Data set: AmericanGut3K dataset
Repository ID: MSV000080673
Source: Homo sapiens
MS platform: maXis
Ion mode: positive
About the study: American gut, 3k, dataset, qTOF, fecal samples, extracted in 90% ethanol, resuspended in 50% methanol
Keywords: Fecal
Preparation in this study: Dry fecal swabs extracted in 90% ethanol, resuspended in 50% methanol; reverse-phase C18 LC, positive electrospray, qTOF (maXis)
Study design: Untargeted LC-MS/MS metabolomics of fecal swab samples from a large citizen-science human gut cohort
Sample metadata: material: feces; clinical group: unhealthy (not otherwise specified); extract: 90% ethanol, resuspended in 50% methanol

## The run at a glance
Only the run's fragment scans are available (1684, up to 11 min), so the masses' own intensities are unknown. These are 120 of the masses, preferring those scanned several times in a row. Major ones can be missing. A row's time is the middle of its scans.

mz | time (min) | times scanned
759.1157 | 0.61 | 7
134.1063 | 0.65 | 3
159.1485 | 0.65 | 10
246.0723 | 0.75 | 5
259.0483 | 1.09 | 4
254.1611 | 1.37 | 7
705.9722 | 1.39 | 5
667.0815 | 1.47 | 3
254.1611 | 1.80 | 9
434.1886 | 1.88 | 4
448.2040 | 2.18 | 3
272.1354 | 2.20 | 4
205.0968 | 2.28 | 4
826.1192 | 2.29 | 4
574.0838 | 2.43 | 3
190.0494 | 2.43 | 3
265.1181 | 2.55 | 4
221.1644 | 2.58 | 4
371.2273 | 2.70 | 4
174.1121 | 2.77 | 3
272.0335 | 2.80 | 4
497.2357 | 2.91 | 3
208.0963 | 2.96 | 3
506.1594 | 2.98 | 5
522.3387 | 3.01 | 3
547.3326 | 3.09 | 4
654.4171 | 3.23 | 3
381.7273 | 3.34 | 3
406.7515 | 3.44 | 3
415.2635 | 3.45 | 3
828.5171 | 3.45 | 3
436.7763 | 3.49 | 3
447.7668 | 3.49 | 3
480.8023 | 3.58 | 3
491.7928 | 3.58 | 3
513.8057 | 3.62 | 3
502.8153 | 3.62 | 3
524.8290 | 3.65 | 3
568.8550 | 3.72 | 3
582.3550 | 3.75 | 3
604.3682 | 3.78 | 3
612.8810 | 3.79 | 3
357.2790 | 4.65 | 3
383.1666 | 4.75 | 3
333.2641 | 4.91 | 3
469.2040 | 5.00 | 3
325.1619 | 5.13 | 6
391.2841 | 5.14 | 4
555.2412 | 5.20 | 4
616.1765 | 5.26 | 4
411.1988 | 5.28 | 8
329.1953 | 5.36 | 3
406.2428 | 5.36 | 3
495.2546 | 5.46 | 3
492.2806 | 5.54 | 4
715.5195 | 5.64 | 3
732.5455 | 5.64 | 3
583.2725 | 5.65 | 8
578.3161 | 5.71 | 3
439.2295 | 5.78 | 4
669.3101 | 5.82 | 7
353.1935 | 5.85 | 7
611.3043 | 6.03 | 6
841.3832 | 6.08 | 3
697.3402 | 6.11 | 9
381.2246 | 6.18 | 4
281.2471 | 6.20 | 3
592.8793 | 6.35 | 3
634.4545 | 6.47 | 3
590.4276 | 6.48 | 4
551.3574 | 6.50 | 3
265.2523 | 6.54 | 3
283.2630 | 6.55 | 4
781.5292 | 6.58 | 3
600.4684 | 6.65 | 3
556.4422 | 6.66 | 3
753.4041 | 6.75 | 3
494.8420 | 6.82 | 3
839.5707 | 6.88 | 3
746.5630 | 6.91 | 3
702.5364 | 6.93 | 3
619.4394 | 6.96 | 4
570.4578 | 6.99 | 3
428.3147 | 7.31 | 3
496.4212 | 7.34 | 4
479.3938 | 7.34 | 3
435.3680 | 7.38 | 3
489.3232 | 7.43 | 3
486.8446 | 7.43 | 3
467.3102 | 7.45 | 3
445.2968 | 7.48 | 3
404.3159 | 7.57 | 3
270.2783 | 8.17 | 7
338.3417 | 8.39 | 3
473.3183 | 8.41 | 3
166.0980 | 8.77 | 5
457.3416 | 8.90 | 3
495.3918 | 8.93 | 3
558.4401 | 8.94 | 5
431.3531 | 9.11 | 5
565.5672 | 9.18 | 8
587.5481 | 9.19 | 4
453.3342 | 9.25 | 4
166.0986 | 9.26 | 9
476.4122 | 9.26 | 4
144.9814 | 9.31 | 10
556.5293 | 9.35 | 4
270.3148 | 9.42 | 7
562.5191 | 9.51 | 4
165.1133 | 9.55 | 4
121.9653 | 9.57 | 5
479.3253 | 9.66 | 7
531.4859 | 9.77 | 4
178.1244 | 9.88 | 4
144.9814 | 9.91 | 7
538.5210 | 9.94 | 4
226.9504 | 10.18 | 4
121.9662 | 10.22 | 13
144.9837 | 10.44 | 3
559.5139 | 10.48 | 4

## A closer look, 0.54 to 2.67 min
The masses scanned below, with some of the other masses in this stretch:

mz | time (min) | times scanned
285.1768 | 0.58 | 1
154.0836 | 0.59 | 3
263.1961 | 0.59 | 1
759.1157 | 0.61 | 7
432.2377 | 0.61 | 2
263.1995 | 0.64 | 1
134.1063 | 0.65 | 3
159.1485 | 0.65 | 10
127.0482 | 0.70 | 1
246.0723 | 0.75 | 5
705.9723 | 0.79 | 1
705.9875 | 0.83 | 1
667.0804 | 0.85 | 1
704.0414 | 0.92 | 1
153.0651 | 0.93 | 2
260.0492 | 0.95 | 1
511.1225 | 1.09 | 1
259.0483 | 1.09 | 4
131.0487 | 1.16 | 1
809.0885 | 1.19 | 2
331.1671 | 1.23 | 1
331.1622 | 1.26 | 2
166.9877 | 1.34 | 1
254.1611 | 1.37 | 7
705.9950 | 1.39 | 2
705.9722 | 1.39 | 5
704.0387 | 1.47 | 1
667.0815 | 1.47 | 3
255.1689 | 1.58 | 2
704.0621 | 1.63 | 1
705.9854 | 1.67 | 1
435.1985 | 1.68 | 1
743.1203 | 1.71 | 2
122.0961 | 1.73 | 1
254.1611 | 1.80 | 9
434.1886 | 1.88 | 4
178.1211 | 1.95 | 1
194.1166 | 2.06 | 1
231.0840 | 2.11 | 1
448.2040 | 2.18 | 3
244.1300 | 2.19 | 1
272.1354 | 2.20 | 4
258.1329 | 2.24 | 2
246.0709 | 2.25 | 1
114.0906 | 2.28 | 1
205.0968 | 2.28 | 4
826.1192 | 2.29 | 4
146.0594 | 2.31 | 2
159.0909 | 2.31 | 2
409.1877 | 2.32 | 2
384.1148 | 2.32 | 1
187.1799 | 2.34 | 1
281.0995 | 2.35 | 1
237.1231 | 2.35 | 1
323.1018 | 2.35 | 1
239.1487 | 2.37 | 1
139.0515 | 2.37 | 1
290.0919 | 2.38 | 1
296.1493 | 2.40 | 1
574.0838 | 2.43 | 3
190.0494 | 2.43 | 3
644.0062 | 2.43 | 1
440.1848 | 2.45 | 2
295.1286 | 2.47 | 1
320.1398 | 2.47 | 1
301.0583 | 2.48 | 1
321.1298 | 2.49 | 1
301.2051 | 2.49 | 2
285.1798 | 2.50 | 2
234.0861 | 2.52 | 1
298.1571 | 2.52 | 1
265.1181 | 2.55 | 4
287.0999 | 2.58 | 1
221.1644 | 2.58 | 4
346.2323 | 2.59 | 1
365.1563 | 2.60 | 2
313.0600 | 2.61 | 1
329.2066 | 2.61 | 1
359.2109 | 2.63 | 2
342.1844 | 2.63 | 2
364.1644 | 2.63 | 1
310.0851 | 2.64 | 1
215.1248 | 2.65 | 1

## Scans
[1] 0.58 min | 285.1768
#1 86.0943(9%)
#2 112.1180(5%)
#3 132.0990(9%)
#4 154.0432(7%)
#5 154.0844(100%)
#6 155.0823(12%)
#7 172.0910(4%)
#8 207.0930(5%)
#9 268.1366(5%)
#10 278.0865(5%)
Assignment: The ion is C12H26N2NaO4+. This ion alone may not settle the call. (p = 0.95).
Assigned peaks: m/z 154.0844 C6H13NNaO2+

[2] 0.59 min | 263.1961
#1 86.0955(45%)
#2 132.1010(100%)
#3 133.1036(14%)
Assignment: The ion is C12H27N2O4+. (p = 1.00). Class: Carboxylic acids and derivatives.
Assigned peaks: m/z 86.0955 C5H12N+; m/z 132.1010 C6H14NO2+

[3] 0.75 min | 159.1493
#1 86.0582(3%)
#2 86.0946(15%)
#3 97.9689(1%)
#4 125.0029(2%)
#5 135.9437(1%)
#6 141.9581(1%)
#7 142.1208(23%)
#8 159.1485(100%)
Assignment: The ion is C8H19N2O+. A better scan would help confirm this.

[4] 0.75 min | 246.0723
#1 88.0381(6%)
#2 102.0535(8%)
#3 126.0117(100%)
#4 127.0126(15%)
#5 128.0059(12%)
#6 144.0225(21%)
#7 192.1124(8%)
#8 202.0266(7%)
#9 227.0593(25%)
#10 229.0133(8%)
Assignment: Reads as iron adduct ion (FeC10H22OS+). (p = 0.53)

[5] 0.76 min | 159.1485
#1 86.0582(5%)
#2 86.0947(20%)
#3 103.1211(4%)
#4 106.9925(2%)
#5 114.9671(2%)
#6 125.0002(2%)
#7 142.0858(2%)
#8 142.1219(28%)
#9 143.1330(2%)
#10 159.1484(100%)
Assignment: The ion is C8H19N2O+. A better scan would help confirm this.

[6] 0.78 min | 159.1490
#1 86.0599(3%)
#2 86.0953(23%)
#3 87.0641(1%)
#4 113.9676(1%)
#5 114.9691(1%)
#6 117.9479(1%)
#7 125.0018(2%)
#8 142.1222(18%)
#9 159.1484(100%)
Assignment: [M+H]+ of C8H18N2O; best candidate, uncertain: C3:0 Cadaverine, CCC(=O)NCCCCCN. A better scan would help confirm this. (p = 0.61).
Structure candidates for C8H18N2O [M+H]+, most likely first: C3:0 Cadaverine, CCC(=O)NCCCCCN, p=0.61; something else, p=0.39
Assigned peaks: m/z 86.0599 C4H8NO+ (C4H11N lost); m/z 86.0953 C5H12N+ (C3H7NO lost); m/z 142.1222 C8H16NO+ (NH3 lost); m/z 159.1484 C8H19N2O+ (precursor)

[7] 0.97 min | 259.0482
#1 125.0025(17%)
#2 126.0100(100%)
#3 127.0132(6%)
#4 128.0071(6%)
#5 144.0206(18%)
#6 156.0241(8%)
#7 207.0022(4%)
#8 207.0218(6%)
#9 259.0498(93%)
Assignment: Ranked ion formulas (unconfirmed): C9H12N2O5P+, score 0.09. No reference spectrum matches.

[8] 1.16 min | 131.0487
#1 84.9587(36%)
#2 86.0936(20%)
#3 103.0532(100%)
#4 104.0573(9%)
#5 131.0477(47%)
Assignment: The ion is C9H7O+. (p = 1.00).
Assigned peaks: m/z 103.0532 C8H7+ (CO lost); m/z 131.0477 C9H7O+ (precursor)

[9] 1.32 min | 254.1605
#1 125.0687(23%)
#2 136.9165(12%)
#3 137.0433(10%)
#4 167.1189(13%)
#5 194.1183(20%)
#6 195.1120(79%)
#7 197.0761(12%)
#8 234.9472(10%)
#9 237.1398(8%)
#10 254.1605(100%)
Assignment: C11H20N5O2+; most likely C11H19N5O2 as [M+H]+. No structure assigned. (p = 0.90). Class: Carboxylic acids and derivatives. A better scan would help confirm this.
Structure candidates for C11H19N5O2 [M+H]+, most likely first: Verpacamide A, NC(N)=NCCCC1NC(=O)C2CCCN2C1=O, p=0.46; something else, p=0.54
Assigned peaks: m/z 195.1120 C10H15N2O2+ (CH5N3 lost); m/z 254.1605 C11H20N5O2+ (precursor)

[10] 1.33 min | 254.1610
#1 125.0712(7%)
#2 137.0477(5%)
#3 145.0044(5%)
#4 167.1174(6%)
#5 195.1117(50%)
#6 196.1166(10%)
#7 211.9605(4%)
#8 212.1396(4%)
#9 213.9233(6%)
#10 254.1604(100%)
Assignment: C11H20N5O2+; most likely C11H19N5O2 as [M+H]+. No structure assigned. (p = 0.90). Class: Carboxylic acids and derivatives. A better scan would help confirm this.
Structure candidates for C11H19N5O2 [M+H]+, most likely first: Verpacamide A, NC(N)=NCCCC1NC(=O)C2CCCN2C1=O, p=0.46; something else, p=0.54
Assigned peaks: m/z 125.0712 C6H9N2O+; m/z 167.1174 C9H15N2O+ (C2H5N3O lost); m/z 195.1117 C10H15N2O2+ (CH5N3 lost); m/z 212.1396 C10H18N3O2+ (CH2N2 lost); m/z 254.1604 C11H20N5O2+ (precursor)

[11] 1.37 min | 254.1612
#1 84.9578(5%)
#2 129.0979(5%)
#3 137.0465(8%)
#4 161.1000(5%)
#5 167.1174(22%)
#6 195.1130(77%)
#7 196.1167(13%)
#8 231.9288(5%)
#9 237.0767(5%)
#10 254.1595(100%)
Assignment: C11H20N5O2+; most likely C11H19N5O2 as [M+H]+. No structure assigned. A better scan would help confirm this. (p = 0.91).
Structure candidates for C11H19N5O2 [M+H]+, most likely first: Verpacamide A, NC(N)=NCCCC1NC(=O)C2CCCN2C1=O, p=0.46; something else, p=0.54
Assigned peaks: m/z 167.1174 C9H15N2O+ (C2H5N3O lost); m/z 195.1130 C10H15N2O2+ (CH5N3 lost); m/z 254.1595 C11H20N5O2+ (precursor)

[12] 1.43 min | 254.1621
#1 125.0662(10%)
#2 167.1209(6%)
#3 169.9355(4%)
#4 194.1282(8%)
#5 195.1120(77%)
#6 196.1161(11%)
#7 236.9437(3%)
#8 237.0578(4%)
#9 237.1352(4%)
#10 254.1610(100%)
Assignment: [M+H]+ of C11H19N5O2; a weak lead is Verpacamide A, NC(N)=NCCCC1NC(=O)C2CCCN2C1=O or something close to it. A better scan would help confirm this. (p = 0.55).
Assigned peaks: m/z 194.1282 C10H16N3O+ (CH4N2O lost); m/z 195.1120 C10H15N2O2+ (CH5N3 lost); m/z 237.1352 C11H17N4O2+ (NH3 lost); m/z 254.1610 C11H20N5O2+ (precursor)

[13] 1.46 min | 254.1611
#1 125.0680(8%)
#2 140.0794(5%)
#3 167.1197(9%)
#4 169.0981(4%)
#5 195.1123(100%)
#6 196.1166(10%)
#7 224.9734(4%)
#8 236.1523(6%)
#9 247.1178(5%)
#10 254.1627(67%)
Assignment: No formula scored well. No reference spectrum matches.

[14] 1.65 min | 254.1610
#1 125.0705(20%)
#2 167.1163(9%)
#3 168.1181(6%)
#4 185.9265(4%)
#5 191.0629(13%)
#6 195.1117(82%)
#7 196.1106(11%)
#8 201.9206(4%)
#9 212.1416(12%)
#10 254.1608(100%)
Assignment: [M+H]+ of C11H19N5O2; a weak lead is Verpacamide A, NC(N)=NCCCC1NC(=O)C2CCCN2C1=O or something close to it. A better scan would help confirm this. (p = 0.56).
Assigned peaks: m/z 125.0705 C6H9N2O+; m/z 195.1117 C10H15N2O2+ (CH5N3 lost); m/z 254.1608 C11H20N5O2+ (precursor)

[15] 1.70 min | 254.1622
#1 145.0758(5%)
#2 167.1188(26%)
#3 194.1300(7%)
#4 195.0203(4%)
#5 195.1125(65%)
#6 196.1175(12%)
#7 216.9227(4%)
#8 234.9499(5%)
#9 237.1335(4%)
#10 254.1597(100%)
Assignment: [M+H]+ of C11H19N5O2; a weak lead is Verpacamide A, NC(N)=NCCCC1NC(=O)C2CCCN2C1=O or something close to it. (p = 0.53). Class: Carboxylic acids and derivatives. A better scan would help confirm this.
Assigned peaks: m/z 145.0758 C9H9N2+; m/z 195.1125 C10H15N2O2+ (CH5N3 lost); m/z 237.1335 C11H17N4O2+ (NH3 lost); m/z 254.1597 C11H20N5O2+ (precursor)

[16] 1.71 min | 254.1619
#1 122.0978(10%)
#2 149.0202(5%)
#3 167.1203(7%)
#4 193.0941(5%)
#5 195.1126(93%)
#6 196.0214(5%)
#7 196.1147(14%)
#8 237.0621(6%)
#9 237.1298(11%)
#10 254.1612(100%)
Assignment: [M+H]+ of C11H19N5O2; a weak lead is Verpacamide A, NC(N)=NCCCC1NC(=O)C2CCCN2C1=O or something close to it. A better scan would help confirm this. (p = 0.58).
Assigned peaks: m/z 195.1126 C10H15N2O2+ (CH5N3 lost); m/z 254.1612 C11H20N5O2+ (precursor)

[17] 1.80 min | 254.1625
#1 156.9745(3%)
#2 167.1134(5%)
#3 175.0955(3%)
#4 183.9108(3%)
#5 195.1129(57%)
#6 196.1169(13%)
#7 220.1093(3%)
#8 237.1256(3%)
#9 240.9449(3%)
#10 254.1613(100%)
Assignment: C11H20N5O2+; most likely C11H19N5O2 as [M+H]+. No structure assigned. A better scan would help confirm this. (p = 0.75).
Structure candidates for C11H19N5O2 [M+H]+, most likely first: Verpacamide A, NC(N)=NCCCC1NC(=O)C2CCCN2C1=O, p=0.47; something else, p=0.53
Assigned peaks: m/z 195.1129 C10H15N2O2+ (CH5N3 lost); m/z 254.1613 C11H20N5O2+ (precursor)

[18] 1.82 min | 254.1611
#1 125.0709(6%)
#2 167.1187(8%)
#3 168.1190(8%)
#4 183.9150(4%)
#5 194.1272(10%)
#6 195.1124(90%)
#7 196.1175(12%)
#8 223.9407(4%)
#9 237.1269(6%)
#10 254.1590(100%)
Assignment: [M+H]+ of C11H19N5O2; a weak lead is Verpacamide A, NC(N)=NCCCC1NC(=O)C2CCCN2C1=O or something close to it. (p = 0.55). Class: Carboxylic acids and derivatives. A better scan would help confirm this.
Assigned peaks: m/z 125.0709 C6H9N2O+; m/z 194.1272 C10H16N3O+ (CH4N2O lost); m/z 195.1124 C10H15N2O2+ (CH5N3 lost); m/z 254.1590 C11H20N5O2+ (precursor)

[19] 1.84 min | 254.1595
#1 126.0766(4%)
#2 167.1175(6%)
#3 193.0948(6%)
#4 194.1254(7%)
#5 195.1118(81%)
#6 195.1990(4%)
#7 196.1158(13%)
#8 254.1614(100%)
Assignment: [M+H]+ of C11H19N5O2; a weak lead is Verpacamide A, NC(N)=NCCCC1NC(=O)C2CCCN2C1=O or something close to it. (p = 0.55). Class: Carboxylic acids and derivatives. A better scan would help confirm this.
Assigned peaks: m/z 167.1175 C9H15N2O+ (C2H5N3O lost); m/z 195.1118 C10H15N2O2+ (CH5N3 lost); m/z 254.1614 C11H20N5O2+ (precursor)

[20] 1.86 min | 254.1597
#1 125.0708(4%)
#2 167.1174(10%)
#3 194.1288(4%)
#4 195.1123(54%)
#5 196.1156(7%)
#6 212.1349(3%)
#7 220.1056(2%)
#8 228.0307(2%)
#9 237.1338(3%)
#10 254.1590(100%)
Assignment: [M+H]+ of C11H19N5O2; a weak lead is Verpacamide A, NC(N)=NCCCC1NC(=O)C2CCCN2C1=O or something close to it. (p = 0.56).
Assigned peaks: m/z 125.0708 C6H9N2O+; m/z 167.1174 C9H15N2O+ (C2H5N3O lost); m/z 194.1288 C10H16N3O+ (CH4N2O lost); m/z 195.1123 C10H15N2O2+ (CH5N3 lost); m/z 237.1338 C11H17N4O2+ (NH3 lost); m/z 254.1590 C11H20N5O2+ (precursor)

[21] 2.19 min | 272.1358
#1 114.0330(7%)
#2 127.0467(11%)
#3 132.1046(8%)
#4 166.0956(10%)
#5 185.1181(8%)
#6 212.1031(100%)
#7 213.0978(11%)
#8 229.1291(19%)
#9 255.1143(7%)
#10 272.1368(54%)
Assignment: Precursor loses HNCO to 229.1291. No formula scored well. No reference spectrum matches.

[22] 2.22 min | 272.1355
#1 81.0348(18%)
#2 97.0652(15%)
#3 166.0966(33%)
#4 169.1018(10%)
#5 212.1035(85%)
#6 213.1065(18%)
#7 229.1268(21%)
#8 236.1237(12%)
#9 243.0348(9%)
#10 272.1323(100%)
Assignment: By mass alone: 166.0966 C8H12N3O+, 97.0652 C6H9O+. No formula scored well. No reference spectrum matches.

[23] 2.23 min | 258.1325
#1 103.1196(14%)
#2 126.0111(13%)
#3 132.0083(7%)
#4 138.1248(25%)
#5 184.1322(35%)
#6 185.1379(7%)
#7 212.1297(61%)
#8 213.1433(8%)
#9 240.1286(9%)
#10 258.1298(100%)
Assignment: Precursor loses C2H2O3 to 184.1322. No formula scored well. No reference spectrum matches.

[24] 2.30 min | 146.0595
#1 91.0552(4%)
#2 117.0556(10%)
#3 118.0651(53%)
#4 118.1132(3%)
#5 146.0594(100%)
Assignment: The ion is C9H8NO+. (p = 0.94). Class: Indoles and derivatives. A better scan would help confirm this.
Assigned peaks: m/z 118.0651 C8H8N+ (CO lost); m/z 146.0594 C9H8NO+ (precursor)

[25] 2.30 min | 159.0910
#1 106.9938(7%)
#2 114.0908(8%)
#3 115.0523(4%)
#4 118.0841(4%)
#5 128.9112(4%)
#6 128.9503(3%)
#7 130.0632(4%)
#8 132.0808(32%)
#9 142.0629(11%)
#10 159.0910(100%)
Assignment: Ion formula probably C10H11N2+. A better scan would help confirm this.

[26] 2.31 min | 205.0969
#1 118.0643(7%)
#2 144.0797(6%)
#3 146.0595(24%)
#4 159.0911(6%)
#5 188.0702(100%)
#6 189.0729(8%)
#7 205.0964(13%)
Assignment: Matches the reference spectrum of Tryptophan. Formula C11H12N2O2, ion [M+H]+, structure OC(=O)C(N)Cc1c[nH]c2ccccc12. The spectrum does not separate it from O=C(O)CNCc1c[nH]c2ccccc12. Class: Indoles and derivatives.
Assigned peaks: m/z 118.0643 C8H8N+ (C3H5NO2 lost); m/z 144.0797 C10H10N+ (CH3NO2 lost); m/z 146.0595 C9H8NO+ (C2H5NO lost); m/z 159.0911 C10H11N2+ (CH2O2 lost); m/z 188.0702 C11H10NO2+ (NH3 lost); m/z 205.0964 C11H13N2O2+ (precursor)

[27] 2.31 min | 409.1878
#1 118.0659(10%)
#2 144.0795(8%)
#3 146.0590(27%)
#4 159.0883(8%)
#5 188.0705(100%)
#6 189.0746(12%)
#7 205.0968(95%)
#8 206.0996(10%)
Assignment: Comes out with scan 26, and together they fit one molecule, C11H12N2O2, as [M+H]+ there and [2M+H]+ here. So this ion is probably C22H25N4O4+.
Assigned peaks: m/z 144.0795 C10H10N+; m/z 146.0590 C9H8NO+; m/z 188.0705 C11H10NO2+; m/z 205.0968 C11H13N2O2+

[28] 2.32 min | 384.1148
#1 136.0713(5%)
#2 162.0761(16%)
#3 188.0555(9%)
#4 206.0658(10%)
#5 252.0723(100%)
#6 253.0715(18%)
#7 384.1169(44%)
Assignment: Level 3: C14H17N5O8 | [M+H]+ | S-N6-succinyladenosine or isomer | O=C(O)CC(Nc1ncnc2c1ncn2C1OC(CO)C(O)C1O)C(=O)O. Class: Nucleosides, nucleotides, and analogues / Purine nucleosides.
Assigned peaks: m/z 252.0723 C9H10N5O4+; m/z 253.0715 C13H9N4O2+; m/z 384.1169 C14H18N5O8+ (precursor)

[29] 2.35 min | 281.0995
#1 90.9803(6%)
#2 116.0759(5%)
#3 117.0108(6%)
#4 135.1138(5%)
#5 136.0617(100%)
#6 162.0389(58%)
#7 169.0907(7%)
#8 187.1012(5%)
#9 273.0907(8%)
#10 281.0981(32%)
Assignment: Ion formula probably C10H13N6O4+. A better scan would help confirm this. (p = 0.75).
Structure candidates for C10H12N6O4 [M+H]+, most likely first: 3-hydroxy-2-(7H-purin-6-ylcarbamoylamino)butanoic acid, CC(O)C(NC(=O)Nc1ncnc2nc[nH]c12)C(=O)O, p=0.19; 5-(6-aminopurin-9-yl)-3,4-dihydroxyoxolane-2-carboxamide, NC(=O)C1OC(n2cnc3c(N)ncnc32)C(O)C1O, p=0.05; something else, p=0.76
Assigned peaks: m/z 136.0617 C5H6N5+; m/z 281.0981 C10H13N6O4+ (precursor)

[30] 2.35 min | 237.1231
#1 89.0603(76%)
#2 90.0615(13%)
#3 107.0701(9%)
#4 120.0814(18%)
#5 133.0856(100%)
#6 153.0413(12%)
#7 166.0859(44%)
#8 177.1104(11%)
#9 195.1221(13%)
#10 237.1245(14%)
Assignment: C12H17N2O3+; most likely C12H16N2O3 as [M+H]+. No structure assigned. (p = 0.86).
Structure candidates for C12H16N2O3 [M+H]+, most likely first: Ala-phe, CC(N)C(=O)NC(Cc1ccccc1)C(=O)O, p=0.13; beta-Ala-Phe, NCCC(=O)NC(Cc1ccccc1)C(=O)O, p=0.09; something else, p=0.78
Assigned peaks: m/z 107.0701 C4H11O3+; m/z 153.0413 C7H7NO3+•; m/z 166.0859 C9H12NO2+ (C3H5NO lost); m/z 237.1245 C12H17N2O3+ (precursor)

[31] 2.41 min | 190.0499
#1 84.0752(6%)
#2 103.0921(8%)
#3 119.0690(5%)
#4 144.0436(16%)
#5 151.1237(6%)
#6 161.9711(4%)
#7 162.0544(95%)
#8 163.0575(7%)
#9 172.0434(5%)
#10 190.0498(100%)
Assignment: [M+H]+ of C10H7NO3; best candidate, uncertain: Kynurenic acid, O=C(O)c1cc(=O)c2ccccc2[nH]1. A better scan would help confirm this. (p = 0.54).
Structure candidates for C10H7NO3 [M+H]+, most likely first: Kynurenic acid, O=C(O)c1cc(=O)c2ccccc2[nH]1, p=0.54; 8-hydroxy-2-quinolinecarboxylic acid, O=C(O)c1ccc2cccc(O)c2n1, p=0.10; something else, p=0.36
Assigned peaks: m/z 144.0436 C9H6NO+ (CH2O2 lost); m/z 162.0544 C9H8NO2+ (CO lost); m/z 190.0498 C10H8NO3+ (precursor)

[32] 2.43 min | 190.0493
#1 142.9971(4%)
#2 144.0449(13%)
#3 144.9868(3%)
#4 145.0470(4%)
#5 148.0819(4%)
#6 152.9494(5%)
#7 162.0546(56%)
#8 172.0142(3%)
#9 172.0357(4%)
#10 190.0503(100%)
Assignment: Likely Kynurenic acid, O=C(O)c1cc(=O)c2ccccc2[nH]1 (C10H7NO3, [M+H]+). (p = 0.76). Class: Quinolines and derivatives.
Structure candidates for C10H7NO3 [M+H]+, most likely first: Kynurenic acid, O=C(O)c1cc(=O)c2ccccc2[nH]1, p=0.76; 8-hydroxy-2-quinolinecarboxylic acid, O=C(O)c1ccc2cccc(O)c2n1, p=0.05; something else, p=0.19
Assigned peaks: m/z 144.0449 C9H6NO+ (CH2O2 lost); m/z 162.0546 C9H8NO2+ (CO lost); m/z 190.0503 C10H8NO3+ (precursor)

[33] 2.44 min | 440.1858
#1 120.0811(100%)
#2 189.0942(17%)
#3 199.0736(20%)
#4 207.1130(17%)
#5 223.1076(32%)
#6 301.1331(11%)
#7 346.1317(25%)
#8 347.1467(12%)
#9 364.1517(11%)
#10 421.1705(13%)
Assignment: By mass alone: 120.0811 C8H10N+. Commonly read as 120.0811 (phenylalanine immonium), though other structures fit. No formula scored well. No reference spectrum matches.

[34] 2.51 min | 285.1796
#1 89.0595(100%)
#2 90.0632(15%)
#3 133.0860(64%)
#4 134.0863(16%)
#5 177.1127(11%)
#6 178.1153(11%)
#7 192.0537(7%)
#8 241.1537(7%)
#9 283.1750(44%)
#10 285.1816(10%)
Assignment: By mass alone: 89.0595 C4H9O2+. Commonly read as 89.0595 (polyethylene glycol unit), though other structures fit. No formula scored well. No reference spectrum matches.

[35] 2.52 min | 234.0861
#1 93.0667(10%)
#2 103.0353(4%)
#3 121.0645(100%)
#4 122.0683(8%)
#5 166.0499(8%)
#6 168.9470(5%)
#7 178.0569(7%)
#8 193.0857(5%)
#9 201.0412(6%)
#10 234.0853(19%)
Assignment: Ranked ion formulas (unconfirmed): C11H12N3O3+, score 0.12. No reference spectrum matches.

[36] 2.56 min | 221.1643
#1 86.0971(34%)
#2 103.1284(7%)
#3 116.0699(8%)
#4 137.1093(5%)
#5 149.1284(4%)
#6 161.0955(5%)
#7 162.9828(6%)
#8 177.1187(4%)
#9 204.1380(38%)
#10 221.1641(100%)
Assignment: C13H21N2O+; most likely C13H20N2O as [M+H]+. No structure assigned. (p = 0.80).
Structure candidates for C13H20N2O [M+H]+, most likely first: N-(5-aminopentyl)-2-phenylacetamide, NCCCCCNC(=O)Cc1ccccc1 (in silico), p=0.17; prilocaine, CCCNC(C)C(=O)Nc1ccccc1C, p=0.05; something else, p=0.78
Assigned peaks: m/z 86.0971 C5H12N+; m/z 161.0955 C11H13O+ (C2H8N2 lost); m/z 204.1380 C13H18NO+ (NH3 lost); m/z 221.1641 C13H21N2O+ (precursor)

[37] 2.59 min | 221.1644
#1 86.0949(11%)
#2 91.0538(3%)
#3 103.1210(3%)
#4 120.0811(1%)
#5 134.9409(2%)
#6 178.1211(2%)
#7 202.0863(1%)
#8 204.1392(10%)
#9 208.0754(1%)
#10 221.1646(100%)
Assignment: The ion is C13H21N2O+. A better scan would help confirm this.

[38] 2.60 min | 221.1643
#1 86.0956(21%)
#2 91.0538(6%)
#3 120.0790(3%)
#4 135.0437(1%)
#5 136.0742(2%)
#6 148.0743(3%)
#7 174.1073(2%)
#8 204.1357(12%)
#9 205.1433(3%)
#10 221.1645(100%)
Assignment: C13H21N2O+; most likely C13H20N2O as [M+H]+. No structure assigned. A better scan would help confirm this. (p = 0.78).
Structure candidates for C13H20N2O [M+H]+, most likely first: prilocaine, CCCNC(C)C(=O)Nc1ccccc1C, p=0.19; something else, p=0.81
Assigned peaks: m/z 86.0956 C5H12N+; m/z 91.0538 C7H7+; m/z 136.0742 C8H10NO+ (C5H11N lost); m/z 148.0743 C9H10NO+ (C4H11N lost); m/z 221.1645 C13H21N2O+ (precursor)

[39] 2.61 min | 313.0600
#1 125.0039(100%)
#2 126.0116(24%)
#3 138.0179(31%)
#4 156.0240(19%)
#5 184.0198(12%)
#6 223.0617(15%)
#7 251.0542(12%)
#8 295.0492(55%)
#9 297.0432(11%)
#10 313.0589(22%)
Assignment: Precursor loses H2O to 295.0492. No formula scored well. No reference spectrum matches.

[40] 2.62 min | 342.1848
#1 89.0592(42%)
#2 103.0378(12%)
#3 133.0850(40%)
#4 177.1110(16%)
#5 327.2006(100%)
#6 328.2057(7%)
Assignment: Reads as magnesium adduct ion (MgC18H28N3S+). (p = 0.64)

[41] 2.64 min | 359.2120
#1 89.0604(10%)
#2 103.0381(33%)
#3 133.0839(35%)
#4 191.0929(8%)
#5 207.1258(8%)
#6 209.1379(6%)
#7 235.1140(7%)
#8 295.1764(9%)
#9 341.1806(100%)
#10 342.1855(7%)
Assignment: Reads as magnesium adduct ion (MgC17H35O4S+). (p = 0.81)

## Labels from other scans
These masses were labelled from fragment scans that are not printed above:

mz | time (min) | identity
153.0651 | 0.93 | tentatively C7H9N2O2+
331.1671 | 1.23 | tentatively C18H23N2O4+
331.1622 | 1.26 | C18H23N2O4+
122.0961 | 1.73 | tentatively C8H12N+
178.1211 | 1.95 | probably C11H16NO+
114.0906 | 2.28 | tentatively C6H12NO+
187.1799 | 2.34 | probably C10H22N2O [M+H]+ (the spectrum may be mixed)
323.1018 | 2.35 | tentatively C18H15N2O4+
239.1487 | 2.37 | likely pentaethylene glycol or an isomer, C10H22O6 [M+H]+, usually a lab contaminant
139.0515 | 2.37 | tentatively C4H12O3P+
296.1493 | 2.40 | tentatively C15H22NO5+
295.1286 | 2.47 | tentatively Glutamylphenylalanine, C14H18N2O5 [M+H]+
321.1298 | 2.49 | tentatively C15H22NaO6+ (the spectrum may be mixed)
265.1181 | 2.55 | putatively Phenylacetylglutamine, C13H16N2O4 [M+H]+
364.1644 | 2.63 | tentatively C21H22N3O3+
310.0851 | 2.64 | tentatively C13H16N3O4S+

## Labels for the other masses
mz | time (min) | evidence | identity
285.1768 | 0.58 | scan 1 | probably C12H26N2NaO4+
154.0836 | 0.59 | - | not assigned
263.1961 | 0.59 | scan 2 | C12H27N2O4+
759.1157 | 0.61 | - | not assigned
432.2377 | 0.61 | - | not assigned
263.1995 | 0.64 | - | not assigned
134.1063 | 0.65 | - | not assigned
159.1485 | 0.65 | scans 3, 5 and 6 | tentatively C3:0 Cadaverine, C8H18N2O [M+H]+
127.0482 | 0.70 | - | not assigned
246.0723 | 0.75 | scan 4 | probably an iron adduct ion
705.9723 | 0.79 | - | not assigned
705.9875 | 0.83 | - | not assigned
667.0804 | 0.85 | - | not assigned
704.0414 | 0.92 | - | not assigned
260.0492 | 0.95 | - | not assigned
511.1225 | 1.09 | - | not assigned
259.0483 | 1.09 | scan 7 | not assigned
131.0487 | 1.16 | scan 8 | C9H7O+
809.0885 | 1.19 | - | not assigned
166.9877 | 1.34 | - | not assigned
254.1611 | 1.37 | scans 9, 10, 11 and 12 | tentatively Verpacamide A or an isomer, C11H19N5O2 [M+H]+
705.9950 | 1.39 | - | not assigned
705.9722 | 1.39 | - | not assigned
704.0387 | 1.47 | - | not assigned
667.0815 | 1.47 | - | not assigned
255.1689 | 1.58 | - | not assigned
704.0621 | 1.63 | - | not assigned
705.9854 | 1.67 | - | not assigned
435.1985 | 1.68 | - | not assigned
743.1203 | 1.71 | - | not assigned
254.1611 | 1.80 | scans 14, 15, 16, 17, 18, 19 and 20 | tentatively Verpacamide A or an isomer, C11H19N5O2 [M+H]+
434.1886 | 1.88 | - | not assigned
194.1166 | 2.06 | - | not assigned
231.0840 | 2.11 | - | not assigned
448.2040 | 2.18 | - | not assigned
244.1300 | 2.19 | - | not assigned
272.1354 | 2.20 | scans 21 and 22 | not assigned
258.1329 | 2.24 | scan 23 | not assigned
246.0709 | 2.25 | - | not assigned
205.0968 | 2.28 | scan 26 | putatively Tryptophan or an isomer, C11H12N2O2 [M+H]+
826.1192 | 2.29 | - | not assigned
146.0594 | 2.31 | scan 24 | probably C9H8NO+
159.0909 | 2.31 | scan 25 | tentatively C10H11N2+
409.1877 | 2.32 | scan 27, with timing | probably [2M+H]+ of the molecule that gives 205.0968 (putatively Tryptophan or an isomer)
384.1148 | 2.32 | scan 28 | tentatively S-N6-succinyladenosine or an isomer, C14H17N5O8 [M+H]+
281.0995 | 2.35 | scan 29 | tentatively C10H13N6O4+
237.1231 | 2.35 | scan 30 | probably C12H16N2O3 [M+H]+
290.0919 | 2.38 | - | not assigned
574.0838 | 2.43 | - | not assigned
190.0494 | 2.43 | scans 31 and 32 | likely Kynurenic acid, C10H7NO3 [M+H]+
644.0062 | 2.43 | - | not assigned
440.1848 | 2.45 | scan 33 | not assigned
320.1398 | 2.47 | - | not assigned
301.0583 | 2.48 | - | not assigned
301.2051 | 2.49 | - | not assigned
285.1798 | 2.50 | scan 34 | not assigned
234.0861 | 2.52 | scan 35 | not assigned
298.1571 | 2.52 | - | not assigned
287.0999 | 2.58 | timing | probably [M+Na]+ of the molecule that gives 265.1181 (putatively Phenylacetylglutamine)
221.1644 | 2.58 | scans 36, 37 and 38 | probably C13H20N2O [M+H]+
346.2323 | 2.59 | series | likely a PEG-type polymer or detergent, one of a series with steps of C2H4O
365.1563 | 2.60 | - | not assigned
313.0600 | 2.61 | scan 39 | not assigned
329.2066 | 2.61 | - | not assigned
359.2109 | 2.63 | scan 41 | probably a magnesium adduct ion
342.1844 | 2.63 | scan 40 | probably a magnesium adduct ion
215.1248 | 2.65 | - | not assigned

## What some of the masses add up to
- At 2.28 min, 2 masses probably come from one molecule, putatively Tryptophan or an isomer (C11H12N2O2): 205.0968 [M+H]+ and 409.1877 [2M+H]+.
- At 2.55 min, 2 masses probably come from one molecule, putatively Phenylacetylglutamine (C13H16N2O4): 265.1181 [M+H]+ and 287.0999 [M+Na]+.